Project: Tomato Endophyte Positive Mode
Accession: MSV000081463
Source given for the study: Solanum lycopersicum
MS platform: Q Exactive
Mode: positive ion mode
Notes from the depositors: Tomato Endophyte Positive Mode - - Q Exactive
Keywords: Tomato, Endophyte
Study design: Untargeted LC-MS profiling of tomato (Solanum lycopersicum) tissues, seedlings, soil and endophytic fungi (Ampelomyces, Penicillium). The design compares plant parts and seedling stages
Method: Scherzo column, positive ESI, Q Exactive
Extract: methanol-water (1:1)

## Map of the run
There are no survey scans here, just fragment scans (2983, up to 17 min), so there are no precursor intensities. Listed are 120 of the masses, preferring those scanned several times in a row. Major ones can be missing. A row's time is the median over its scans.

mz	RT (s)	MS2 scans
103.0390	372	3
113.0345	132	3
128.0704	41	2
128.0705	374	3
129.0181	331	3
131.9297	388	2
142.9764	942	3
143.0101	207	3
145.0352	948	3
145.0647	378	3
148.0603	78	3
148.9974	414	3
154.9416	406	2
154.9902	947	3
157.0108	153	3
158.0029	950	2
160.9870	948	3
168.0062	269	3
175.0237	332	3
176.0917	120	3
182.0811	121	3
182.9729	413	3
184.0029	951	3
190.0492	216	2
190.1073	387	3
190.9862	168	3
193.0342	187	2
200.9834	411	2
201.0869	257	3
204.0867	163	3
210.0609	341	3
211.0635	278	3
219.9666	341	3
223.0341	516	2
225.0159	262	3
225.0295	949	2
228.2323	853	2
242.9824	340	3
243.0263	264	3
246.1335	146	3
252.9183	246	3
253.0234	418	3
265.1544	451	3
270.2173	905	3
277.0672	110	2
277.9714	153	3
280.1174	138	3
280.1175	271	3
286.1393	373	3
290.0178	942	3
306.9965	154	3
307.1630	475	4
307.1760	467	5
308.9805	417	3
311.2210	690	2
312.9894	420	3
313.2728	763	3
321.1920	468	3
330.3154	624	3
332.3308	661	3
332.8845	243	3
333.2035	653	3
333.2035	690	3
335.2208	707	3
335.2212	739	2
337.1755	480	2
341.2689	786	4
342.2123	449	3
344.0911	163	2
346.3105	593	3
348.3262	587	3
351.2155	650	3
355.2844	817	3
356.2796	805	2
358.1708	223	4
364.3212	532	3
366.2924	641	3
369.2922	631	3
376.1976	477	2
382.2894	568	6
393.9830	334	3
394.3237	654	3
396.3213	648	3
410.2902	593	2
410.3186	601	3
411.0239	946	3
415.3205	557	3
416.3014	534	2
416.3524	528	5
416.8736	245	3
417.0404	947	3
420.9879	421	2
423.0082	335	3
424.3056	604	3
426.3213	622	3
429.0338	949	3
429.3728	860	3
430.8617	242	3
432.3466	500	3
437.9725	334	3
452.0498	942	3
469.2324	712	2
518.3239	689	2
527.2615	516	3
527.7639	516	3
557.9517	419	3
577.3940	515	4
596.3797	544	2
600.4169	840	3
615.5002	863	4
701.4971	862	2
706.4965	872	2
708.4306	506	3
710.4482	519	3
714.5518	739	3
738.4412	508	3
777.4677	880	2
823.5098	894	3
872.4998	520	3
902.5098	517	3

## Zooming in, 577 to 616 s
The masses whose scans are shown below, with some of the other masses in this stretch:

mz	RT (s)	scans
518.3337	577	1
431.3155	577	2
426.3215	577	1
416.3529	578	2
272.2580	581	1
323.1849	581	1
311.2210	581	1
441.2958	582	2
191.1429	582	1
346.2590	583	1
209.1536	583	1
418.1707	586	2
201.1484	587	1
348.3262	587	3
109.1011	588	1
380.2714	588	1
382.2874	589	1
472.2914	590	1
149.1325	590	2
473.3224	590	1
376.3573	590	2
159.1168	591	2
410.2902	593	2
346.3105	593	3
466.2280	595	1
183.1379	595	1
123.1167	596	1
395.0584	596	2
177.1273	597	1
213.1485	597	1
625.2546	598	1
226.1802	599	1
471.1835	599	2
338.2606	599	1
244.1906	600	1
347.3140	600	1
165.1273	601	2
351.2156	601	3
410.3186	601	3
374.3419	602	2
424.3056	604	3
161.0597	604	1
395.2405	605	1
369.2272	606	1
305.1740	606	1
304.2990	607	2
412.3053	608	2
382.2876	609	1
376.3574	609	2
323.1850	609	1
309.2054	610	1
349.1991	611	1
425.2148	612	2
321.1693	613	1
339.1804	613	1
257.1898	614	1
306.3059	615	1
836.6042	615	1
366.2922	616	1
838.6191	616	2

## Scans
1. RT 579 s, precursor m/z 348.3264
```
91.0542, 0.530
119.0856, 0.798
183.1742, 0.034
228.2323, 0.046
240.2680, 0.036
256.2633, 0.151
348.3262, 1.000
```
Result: Ion formula C23H42NO+; adduct and structure open. Confidence 0.99. Likely class: Benzene and substituted derivatives.
Peak formulas, by exact mass: 348.3262: C23H42NO+ (precursor); 256.2633: C16H34NO+; 240.2680: C16H34N+; 228.2323: C14H30NO+; 183.1742: C12H23O+; 119.0856: C9H11+; 91.0542: C7H7+

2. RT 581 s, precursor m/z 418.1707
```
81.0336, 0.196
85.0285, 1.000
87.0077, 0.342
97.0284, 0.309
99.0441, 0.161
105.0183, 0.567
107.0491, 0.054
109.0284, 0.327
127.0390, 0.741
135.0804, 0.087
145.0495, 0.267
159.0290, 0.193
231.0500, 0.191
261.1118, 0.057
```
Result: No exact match. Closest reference: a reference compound, Cc1cc(OC2OC(COC(=O)CC(=O)O)C(O)C(O)C2O)c(C(C)C)cc1O ([M+NH4]+ 432.1864), shifted by -14.0157 (-CH2). Ion C18H28NO10+, neutral C18H24O10. Suggests one CH2 fewer (demethylated form or lower homolog). The scaffold is a hypothesis.
Peak formulas, by exact mass: 231.0500: C9H11O7+; 159.0290: C6H7O5+; 145.0495: C6H9O4+; 135.0804: C9H11O+; 127.0390: C6H7O3+; 109.0284: C6H5O2+; 105.0183: C3H5O4+; 99.0441: C5H7O2+; 97.0284: C5H5O2+; 87.0077: C3H3O3+; 85.0285: C4H5O2+; 81.0336: C5H5O+

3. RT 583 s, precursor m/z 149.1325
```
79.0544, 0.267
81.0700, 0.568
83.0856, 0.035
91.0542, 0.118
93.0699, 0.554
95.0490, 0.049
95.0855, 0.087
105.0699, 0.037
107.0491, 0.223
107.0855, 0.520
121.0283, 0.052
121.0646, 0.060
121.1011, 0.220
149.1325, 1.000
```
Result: Ion formula C11H17+; adduct and structure open. Confidence 1.00.
Peak formulas, by exact mass: 149.1325: C11H17+ (precursor); 121.1011: C9H13+; 107.0855: C8H11+; 105.0699: C8H9+; 95.0855: C7H11+; 93.0699: C7H9+; 91.0542: C7H7+; 83.0856: C6H11+; 81.0700: C6H9+; 79.0544: C6H7+

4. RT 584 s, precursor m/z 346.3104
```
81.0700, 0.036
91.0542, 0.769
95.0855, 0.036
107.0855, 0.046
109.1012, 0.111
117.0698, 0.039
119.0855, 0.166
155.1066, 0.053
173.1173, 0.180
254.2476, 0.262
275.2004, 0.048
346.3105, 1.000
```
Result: Ion formula probably C23H40NO+. Confidence 0.69.
Peak formulas, by exact mass: 346.3105: C23H40NO+ (precursor); 254.2476: C16H32NO+; 119.0855: C9H11+; 117.0698: C9H9+; 109.1012: C8H13+; 107.0855: C8H11+; 95.0855: C7H11+; 91.0542: C7H7+; 81.0700: C6H9+

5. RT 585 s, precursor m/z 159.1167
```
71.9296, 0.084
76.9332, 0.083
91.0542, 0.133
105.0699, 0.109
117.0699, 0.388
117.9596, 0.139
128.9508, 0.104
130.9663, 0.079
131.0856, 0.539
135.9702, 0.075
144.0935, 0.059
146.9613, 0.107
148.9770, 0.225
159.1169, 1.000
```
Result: Ion formula C12H15+; adduct and structure open. Confidence 0.96.
Peak formulas, by exact mass: 159.1169: C12H15+ (precursor); 144.0935: C11H12+•; 131.0856: C10H11+; 117.0699: C9H9+; 105.0699: C8H9+; 91.0542: C7H7+

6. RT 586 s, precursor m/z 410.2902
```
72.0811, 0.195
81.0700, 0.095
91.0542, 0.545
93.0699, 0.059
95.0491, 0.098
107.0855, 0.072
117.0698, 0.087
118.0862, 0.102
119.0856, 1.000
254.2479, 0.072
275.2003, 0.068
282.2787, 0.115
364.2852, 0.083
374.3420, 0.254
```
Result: Ion formula C23H40NO5+; adduct and structure open. Confidence 0.95.
Peak formulas, by exact mass: 364.2852: C22H38NO3+; 282.2787: C18H36NO+; 275.2003: C18H27O2+; 254.2479: C16H32NO+; 119.0856: C9H11+; 118.0862: C5H12NO2+; 117.0698: C9H9+; 107.0855: C8H11+; 95.0491: C6H7O+; 93.0699: C7H9+; 91.0542: C7H7+; 81.0700: C6H9+; 72.0811: C4H10N+

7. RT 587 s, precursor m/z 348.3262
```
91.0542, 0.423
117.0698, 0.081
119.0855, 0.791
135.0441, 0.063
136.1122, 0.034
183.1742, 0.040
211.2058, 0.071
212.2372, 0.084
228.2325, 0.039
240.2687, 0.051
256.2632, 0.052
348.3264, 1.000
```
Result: Ion formula probably C23H42NO+. Confidence 0.86.
Peak formulas, by exact mass: 348.3264: C23H42NO+ (precursor); 256.2632: C16H34NO+; 240.2687: C16H34N+; 228.2325: C14H30NO+; 212.2372: C14H30N+; 211.2058: C14H27O+; 183.1742: C12H23O+; 136.1122: C9H14N+; 119.0855: C9H11+; 117.0698: C9H9+; 91.0542: C7H7+

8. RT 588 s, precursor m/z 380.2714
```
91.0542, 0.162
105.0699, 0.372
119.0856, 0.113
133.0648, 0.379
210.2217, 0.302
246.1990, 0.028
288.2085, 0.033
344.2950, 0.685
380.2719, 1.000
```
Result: Neutral losses: HCl to 344.2950. Small ions: 119.0856 C9H11+, 105.0699 C8H9+, 91.0542 C7H7+. Commonly read as 91.0542 (benzyl or tropylium), though other structures fit.

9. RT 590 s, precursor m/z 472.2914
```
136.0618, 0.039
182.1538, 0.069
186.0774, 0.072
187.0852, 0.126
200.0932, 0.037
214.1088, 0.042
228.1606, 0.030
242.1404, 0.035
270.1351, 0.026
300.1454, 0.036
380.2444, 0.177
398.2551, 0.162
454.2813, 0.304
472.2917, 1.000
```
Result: Ion formula probably C25H38N5O4+. Confidence 0.70.
Peak formulas, by exact mass: 472.2917: C25H38N5O4+ (precursor); 454.2813: C25H36N5O3+; 398.2551: C22H32N5O2+; 380.2444: C22H30N5O+; 300.1454: C15H18N5O2+; 270.1351: C14H16N5O+; 242.1404: C13H16N5+; 214.1088: C11H12N5+; 200.0932: C10H10N5+; 187.0852: C9H9N5+•; 186.0774: C9H8N5+; 182.1538: C11H20NO+; 136.0618: C5H6N5+

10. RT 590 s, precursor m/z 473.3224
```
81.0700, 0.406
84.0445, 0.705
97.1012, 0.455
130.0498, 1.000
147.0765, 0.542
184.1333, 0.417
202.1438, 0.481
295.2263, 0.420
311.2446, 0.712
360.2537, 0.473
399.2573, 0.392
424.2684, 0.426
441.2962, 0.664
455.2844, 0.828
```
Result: Neutral losses: CH4O to 441.2962. Small ions: 147.0765 C5H11N2O3+, 130.0498 C5H8NO3+, 97.1012 C7H13+, 84.0445 C4H6NO+, 81.0700 C6H9+. Commonly read as 84.0445 (glutamate or glutamine fragment), though other structures fit.

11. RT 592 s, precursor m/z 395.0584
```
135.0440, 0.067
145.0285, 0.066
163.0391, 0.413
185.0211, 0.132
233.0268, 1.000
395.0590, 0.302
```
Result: [M+Na]+ of C15H16O11; best candidate, uncertain: 2-O-caffeoylglucaric acid, O=C(C=Cc1ccc(O)c(O)c1)OC(C(=O)O)C(O)C(O)C(O)C(=O)O. Confidence 0.60. Likely class: Organooxygen compounds.
Peak formulas, by exact mass: 395.0590: C15H16NaO11+ (precursor); 233.0268: C6H10NaO8+; 185.0211: C9H6NaO3+; 163.0391: C9H7O3+; 145.0285: C9H5O2+; 135.0440: C8H7O2+
Structure candidates for C15H16O11 [M+Na]+, most likely first: 0.60 2-O-caffeoylglucaric acid, O=C(C=Cc1ccc(O)c(O)c1)OC(C(=O)O)C(O)C(O)C(O)C(=O)O; 0.04 O=C(C=Cc1ccc(O)c(O)c1)OC(=O)C(O)C(O)C(O)C(O)C(=O)O; 0.36 other

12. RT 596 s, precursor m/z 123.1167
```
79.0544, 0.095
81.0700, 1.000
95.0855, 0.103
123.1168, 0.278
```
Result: Ion formula C9H15+; adduct and structure open. Confidence 1.00.
Peak formulas, by exact mass: 123.1168: C9H15+ (precursor); 95.0855: C7H11+; 81.0700: C6H9+; 79.0544: C6H7+

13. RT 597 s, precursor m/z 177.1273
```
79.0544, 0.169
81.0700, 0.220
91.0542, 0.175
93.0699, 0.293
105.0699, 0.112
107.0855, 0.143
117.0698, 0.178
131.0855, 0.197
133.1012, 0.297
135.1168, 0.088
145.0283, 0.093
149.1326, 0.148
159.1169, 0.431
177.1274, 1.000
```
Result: Ion formula C12H17O+; adduct and structure open. Confidence 1.00.
Peak formulas, by exact mass: 177.1274: C12H17O+ (precursor); 159.1169: C12H15+; 149.1326: C11H17+; 135.1168: C10H15+; 133.1012: C10H13+; 131.0855: C10H11+; 117.0698: C9H9+; 107.0855: C8H11+; 105.0699: C8H9+; 93.0699: C7H9+; 91.0542: C7H7+; 81.0700: C6H9+; 79.0544: C6H7+

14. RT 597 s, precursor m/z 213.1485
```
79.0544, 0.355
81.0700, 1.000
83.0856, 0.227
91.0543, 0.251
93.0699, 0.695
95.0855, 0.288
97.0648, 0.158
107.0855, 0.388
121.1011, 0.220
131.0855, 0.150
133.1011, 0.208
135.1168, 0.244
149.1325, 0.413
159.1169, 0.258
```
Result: Ion formula C12H21O3+; adduct and structure open. Confidence 1.00.
Peak formulas, by exact mass: 159.1169: C12H15+; 149.1325: C11H17+; 135.1168: C10H15+; 133.1011: C10H13+; 131.0855: C10H11+; 121.1011: C9H13+; 107.0855: C8H11+; 97.0648: C6H9O+; 95.0855: C7H11+; 93.0699: C7H9+; 91.0543: C7H7+; 83.0856: C6H11+; 81.0700: C6H9+; 79.0544: C6H7+

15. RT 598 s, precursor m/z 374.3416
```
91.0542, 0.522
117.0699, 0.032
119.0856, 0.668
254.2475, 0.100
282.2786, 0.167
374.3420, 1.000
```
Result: Ion formula C25H44NO+; adduct and structure open. Confidence 0.99.
Peak formulas, by exact mass: 374.3420: C25H44NO+ (precursor); 282.2786: C18H36NO+; 254.2475: C16H32NO+; 119.0856: C9H11+; 117.0699: C9H9+; 91.0542: C7H7+

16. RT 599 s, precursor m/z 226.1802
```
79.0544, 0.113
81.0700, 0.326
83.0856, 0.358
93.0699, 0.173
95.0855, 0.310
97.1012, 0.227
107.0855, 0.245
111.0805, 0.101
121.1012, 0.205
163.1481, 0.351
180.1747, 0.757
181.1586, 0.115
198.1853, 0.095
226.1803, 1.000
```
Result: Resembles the [M+H-H2O]+ spectrum of Brassylic acid (O=C(O)CCCCCCCCCCCC(=O)O, m/z 227.1642); the precursor differs by +HN -O. Ion formula C13H24NO2+. Probably O replaced by NH (such as acid to amide); the site is not known. The formula is firmer than the structure.
Peak formulas, by exact mass: 226.1803: C13H24NO2+ (precursor); 181.1586: C12H21O+; 180.1747: C12H22N+; 163.1481: C12H19+; 121.1012: C9H13+; 111.0805: C7H11O+; 107.0855: C8H11+; 97.1012: C7H13+; 95.0855: C7H11+; 93.0699: C7H9+; 83.0856: C6H11+; 81.0700: C6H9+; 79.0544: C6H7+

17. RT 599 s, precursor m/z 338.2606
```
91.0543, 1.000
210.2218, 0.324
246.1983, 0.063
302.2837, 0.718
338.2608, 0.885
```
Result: Ion formula C21H37ClN+; adduct and structure open. Confidence 1.00.
Peak formulas, by exact mass: 338.2608: C21H37ClN+ (precursor); 302.2837: C21H36N+; 246.1983: C14H29ClN+; 210.2218: C14H28N+; 91.0543: C7H7+

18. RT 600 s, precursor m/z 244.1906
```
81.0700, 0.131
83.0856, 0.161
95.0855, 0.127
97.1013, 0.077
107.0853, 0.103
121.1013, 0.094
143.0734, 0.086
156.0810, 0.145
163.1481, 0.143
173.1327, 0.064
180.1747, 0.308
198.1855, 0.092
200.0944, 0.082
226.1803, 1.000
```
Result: C13H26NO3+; most likely C13H25NO3 as [M+H]+. No structure assigned. Confidence 0.96. Likely class: Fatty Acyls.
Peak formulas, by exact mass: 226.1803: C13H24NO2+; 198.1855: C12H24NO+; 180.1747: C12H22N+; 173.1327: C13H17+; 163.1481: C12H19+; 121.1013: C9H13+; 107.0853: C8H11+; 97.1013: C7H13+; 95.0855: C7H11+; 83.0856: C6H11+; 81.0700: C6H9+
Structure candidates for C13H25NO3 [M+H]+, most likely first: 0.21 13-amino-13-oxotridecanoic acid, NC(=O)CCCCCCCCCCCC(=O)O (in silico); 0.79 other

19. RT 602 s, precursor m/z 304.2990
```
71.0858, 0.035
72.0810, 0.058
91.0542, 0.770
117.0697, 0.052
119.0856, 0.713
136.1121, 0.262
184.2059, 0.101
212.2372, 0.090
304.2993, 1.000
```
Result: Ion formula C21H38N+; adduct and structure open. Confidence 1.00.
Peak formulas, by exact mass: 304.2993: C21H38N+ (precursor); 212.2372: C14H30N+; 184.2059: C12H26N+; 136.1121: C9H14N+; 119.0856: C9H11+; 117.0697: C9H9+; 91.0542: C7H7+; 72.0810: C4H10N+; 71.0858: C5H11+

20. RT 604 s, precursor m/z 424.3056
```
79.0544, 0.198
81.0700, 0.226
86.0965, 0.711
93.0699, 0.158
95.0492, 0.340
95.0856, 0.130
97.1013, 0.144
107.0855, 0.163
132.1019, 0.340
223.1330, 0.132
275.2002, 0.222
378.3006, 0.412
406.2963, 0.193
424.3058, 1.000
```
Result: C24H42NO5+; most likely C24H41NO5 as [M+H]+. No structure assigned. Confidence 0.83. Likely class: Carboxylic acids and derivatives.
Peak formulas, by exact mass: 424.3058: C24H42NO5+ (precursor); 406.2963: C24H40NO4+; 378.3006: C23H40NO3+; 275.2002: C18H27O2+; 223.1330: C13H19O3+; 132.1019: C6H14NO2+; 107.0855: C8H11+; 97.1013: C7H13+; 95.0856: C7H11+; 95.0492: C6H7O+; 93.0699: C7H9+; 86.0965: C5H12N+; 81.0700: C6H9+; 79.0544: C6H7+

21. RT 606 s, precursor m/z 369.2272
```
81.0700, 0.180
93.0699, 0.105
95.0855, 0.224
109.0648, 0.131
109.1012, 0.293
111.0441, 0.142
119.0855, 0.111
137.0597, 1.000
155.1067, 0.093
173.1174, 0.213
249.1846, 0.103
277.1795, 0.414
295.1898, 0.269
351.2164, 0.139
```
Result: Ion formula C20H33O6+; adduct and structure open. Confidence 0.92.
Peak formulas, by exact mass: 351.2164: C20H31O5+; 295.1898: C17H27O4+; 277.1795: C17H25O3+; 249.1846: C16H25O2+; 173.1174: C9H17O3+; 155.1067: C9H15O2+; 137.0597: C8H9O2+; 119.0855: C9H11+; 111.0441: C6H7O2+; 109.1012: C8H13+; 109.0648: C7H9O+; 95.0855: C7H11+; 93.0699: C7H9+; 81.0700: C6H9+

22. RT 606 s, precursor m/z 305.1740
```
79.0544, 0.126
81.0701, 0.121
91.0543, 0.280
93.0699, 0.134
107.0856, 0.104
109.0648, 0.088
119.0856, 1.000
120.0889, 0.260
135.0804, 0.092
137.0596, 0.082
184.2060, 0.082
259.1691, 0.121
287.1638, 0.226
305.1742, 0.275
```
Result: Ion formula probably C18H25O4+. Confidence 0.79.
Peak formulas, by exact mass: 305.1742: C18H25O4+ (precursor); 287.1638: C18H23O3+; 259.1691: C17H23O2+; 137.0596: C8H9O2+; 135.0804: C9H11O+; 119.0856: C9H11+; 109.0648: C7H9O+; 107.0856: C8H11+; 93.0699: C7H9+; 91.0543: C7H7+; 81.0701: C6H9+; 79.0544: C6H7+

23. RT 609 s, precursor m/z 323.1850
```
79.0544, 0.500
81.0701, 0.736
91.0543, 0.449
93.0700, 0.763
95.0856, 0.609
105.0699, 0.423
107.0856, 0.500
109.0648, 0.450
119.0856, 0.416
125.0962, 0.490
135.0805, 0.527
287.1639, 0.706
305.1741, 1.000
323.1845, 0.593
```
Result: Ion formula C18H27O5+; adduct and structure open. Confidence 1.00.
Peak formulas, by exact mass: 323.1845: C18H27O5+ (precursor); 305.1741: C18H25O4+; 287.1639: C18H23O3+; 135.0805: C9H11O+; 125.0962: C8H13O+; 119.0856: C9H11+; 109.0648: C7H9O+; 107.0856: C8H11+; 105.0699: C8H9+; 95.0856: C7H11+; 93.0700: C7H9+; 91.0543: C7H7+; 81.0701: C6H9+; 79.0544: C6H7+

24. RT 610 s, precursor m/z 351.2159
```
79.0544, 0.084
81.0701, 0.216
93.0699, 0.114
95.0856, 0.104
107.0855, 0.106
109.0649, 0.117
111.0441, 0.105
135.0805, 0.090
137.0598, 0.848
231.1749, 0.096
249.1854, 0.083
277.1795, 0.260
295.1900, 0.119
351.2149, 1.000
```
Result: Ion formula C20H31O5+; adduct and structure open. Confidence 0.99.
Peak formulas, by exact mass: 351.2149: C20H31O5+ (precursor); 295.1900: C17H27O4+; 277.1795: C17H25O3+; 249.1854: C16H25O2+; 231.1749: C16H23O+; 137.0598: C8H9O2+; 135.0805: C9H11O+; 111.0441: C6H7O2+; 109.0649: C7H9O+; 107.0855: C8H11+; 95.0856: C7H11+; 93.0699: C7H9+; 81.0701: C6H9+; 79.0544: C6H7+

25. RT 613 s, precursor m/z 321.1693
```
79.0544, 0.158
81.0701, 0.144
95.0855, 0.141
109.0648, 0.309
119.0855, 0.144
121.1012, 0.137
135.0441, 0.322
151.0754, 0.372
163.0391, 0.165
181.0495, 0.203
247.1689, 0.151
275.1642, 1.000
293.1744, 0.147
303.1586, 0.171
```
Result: Ion formula C18H25O5+; adduct and structure open. Confidence 0.98.
Peak formulas, by exact mass: 303.1586: C18H23O4+; 293.1744: C17H25O4+; 275.1642: C17H23O3+; 247.1689: C16H23O2+; 181.0495: C9H9O4+; 163.0391: C9H7O3+; 151.0754: C9H11O2+; 135.0441: C8H7O2+; 121.1012: C9H13+; 119.0855: C9H11+; 109.0648: C7H9O+; 95.0855: C7H11+; 81.0701: C6H9+; 79.0544: C6H7+

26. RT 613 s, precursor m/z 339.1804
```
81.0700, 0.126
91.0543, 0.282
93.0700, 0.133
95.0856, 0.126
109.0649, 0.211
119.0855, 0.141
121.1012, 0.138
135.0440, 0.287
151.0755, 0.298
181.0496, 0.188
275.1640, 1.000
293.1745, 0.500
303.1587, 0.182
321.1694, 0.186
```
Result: Ion formula C18H27O6+; adduct and structure open. Confidence 0.99.
Peak formulas, by exact mass: 321.1694: C18H25O5+; 303.1587: C18H23O4+; 293.1745: C17H25O4+; 275.1640: C17H23O3+; 181.0496: C9H9O4+; 151.0755: C9H11O2+; 135.0440: C8H7O2+; 121.1012: C9H13+; 119.0855: C9H11+; 109.0649: C7H9O+; 95.0856: C7H11+; 93.0700: C7H9+; 91.0543: C7H7+; 81.0700: C6H9+

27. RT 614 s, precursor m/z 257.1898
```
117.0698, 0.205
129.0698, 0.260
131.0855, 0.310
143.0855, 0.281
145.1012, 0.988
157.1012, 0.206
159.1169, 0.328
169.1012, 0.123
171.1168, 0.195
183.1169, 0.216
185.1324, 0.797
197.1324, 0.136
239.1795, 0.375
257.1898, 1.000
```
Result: Ion formula C18H25O+; adduct and structure open. Confidence 1.00.
Peak formulas, by exact mass: 257.1898: C18H25O+ (precursor); 239.1795: C18H23+; 197.1324: C15H17+; 185.1324: C14H17+; 183.1169: C14H15+; 171.1168: C13H15+; 169.1012: C13H13+; 159.1169: C12H15+; 157.1012: C12H13+; 145.1012: C11H13+; 143.0855: C11H11+; 131.0855: C10H11+; 129.0698: C10H9+; 117.0698: C9H9+

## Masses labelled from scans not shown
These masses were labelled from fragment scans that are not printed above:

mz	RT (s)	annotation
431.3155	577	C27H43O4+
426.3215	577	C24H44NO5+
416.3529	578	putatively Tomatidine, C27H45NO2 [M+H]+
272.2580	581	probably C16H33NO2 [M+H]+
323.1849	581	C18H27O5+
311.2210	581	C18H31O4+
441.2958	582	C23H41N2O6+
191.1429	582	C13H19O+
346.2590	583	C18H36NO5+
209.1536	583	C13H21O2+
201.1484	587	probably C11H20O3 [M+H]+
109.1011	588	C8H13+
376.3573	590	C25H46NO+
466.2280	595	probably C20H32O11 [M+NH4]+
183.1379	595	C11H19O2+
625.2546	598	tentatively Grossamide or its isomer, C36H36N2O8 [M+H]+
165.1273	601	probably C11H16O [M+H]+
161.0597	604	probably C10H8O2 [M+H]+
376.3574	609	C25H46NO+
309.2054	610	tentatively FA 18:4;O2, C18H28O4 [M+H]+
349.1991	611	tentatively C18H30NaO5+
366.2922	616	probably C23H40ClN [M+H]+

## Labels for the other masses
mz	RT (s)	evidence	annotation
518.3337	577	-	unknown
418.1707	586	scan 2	probably C18H24O10 [M+NH4]+
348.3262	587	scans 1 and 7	C23H42NO+
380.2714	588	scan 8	unknown
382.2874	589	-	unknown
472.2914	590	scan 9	tentatively C25H38N5O4+
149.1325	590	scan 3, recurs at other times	C11H17+ (perhaps background, or a peak's tail)
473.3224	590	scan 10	unknown
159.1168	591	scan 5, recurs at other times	C12H15+ (perhaps background, or a peak's tail)
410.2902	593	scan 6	C23H40NO5+
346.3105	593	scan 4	tentatively C23H40NO+
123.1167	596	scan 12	C9H15+
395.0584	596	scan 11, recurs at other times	tentatively 2-O-caffeoylglucaric acid, C15H16O11 [M+Na]+ (perhaps background, or a peak's tail)
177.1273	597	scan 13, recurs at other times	C12H17O+ (perhaps background, or a peak's tail)
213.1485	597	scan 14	C12H21O3+
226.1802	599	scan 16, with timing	probably [M+H-H2O]+ of the molecule that gives 244.1906 (C13H25NO3)
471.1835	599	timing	probably [M+Na]+ of the molecule that gives 466.2280 (C20H32O11)
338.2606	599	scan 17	C21H37ClN+
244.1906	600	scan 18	probably C13H25NO3 [M+H]+
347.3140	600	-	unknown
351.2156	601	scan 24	C20H31O5+
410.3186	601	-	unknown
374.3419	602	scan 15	C25H44NO+
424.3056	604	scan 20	probably C24H41NO5 [M+H]+
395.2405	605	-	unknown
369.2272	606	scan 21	C20H33O6+
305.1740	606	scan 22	tentatively C18H25O4+
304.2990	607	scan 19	C21H38N+
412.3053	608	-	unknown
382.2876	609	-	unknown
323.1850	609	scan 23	C18H27O5+
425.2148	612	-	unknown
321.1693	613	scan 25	C18H25O5+
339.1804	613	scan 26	C18H27O6+
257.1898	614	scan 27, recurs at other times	C18H25O+ (perhaps background, or a peak's tail)
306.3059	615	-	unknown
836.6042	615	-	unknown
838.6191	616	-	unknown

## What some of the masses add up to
- At 595 s, 2 masses probably come from one molecule, C20H32O11: 466.2280 [M+NH4]+ and 471.1835 [M+Na]+.
- At 600 s, 2 masses probably come from one molecule, C13H25NO3: 244.1906 [M+H]+ and 226.1802 [M+H-H2O]+.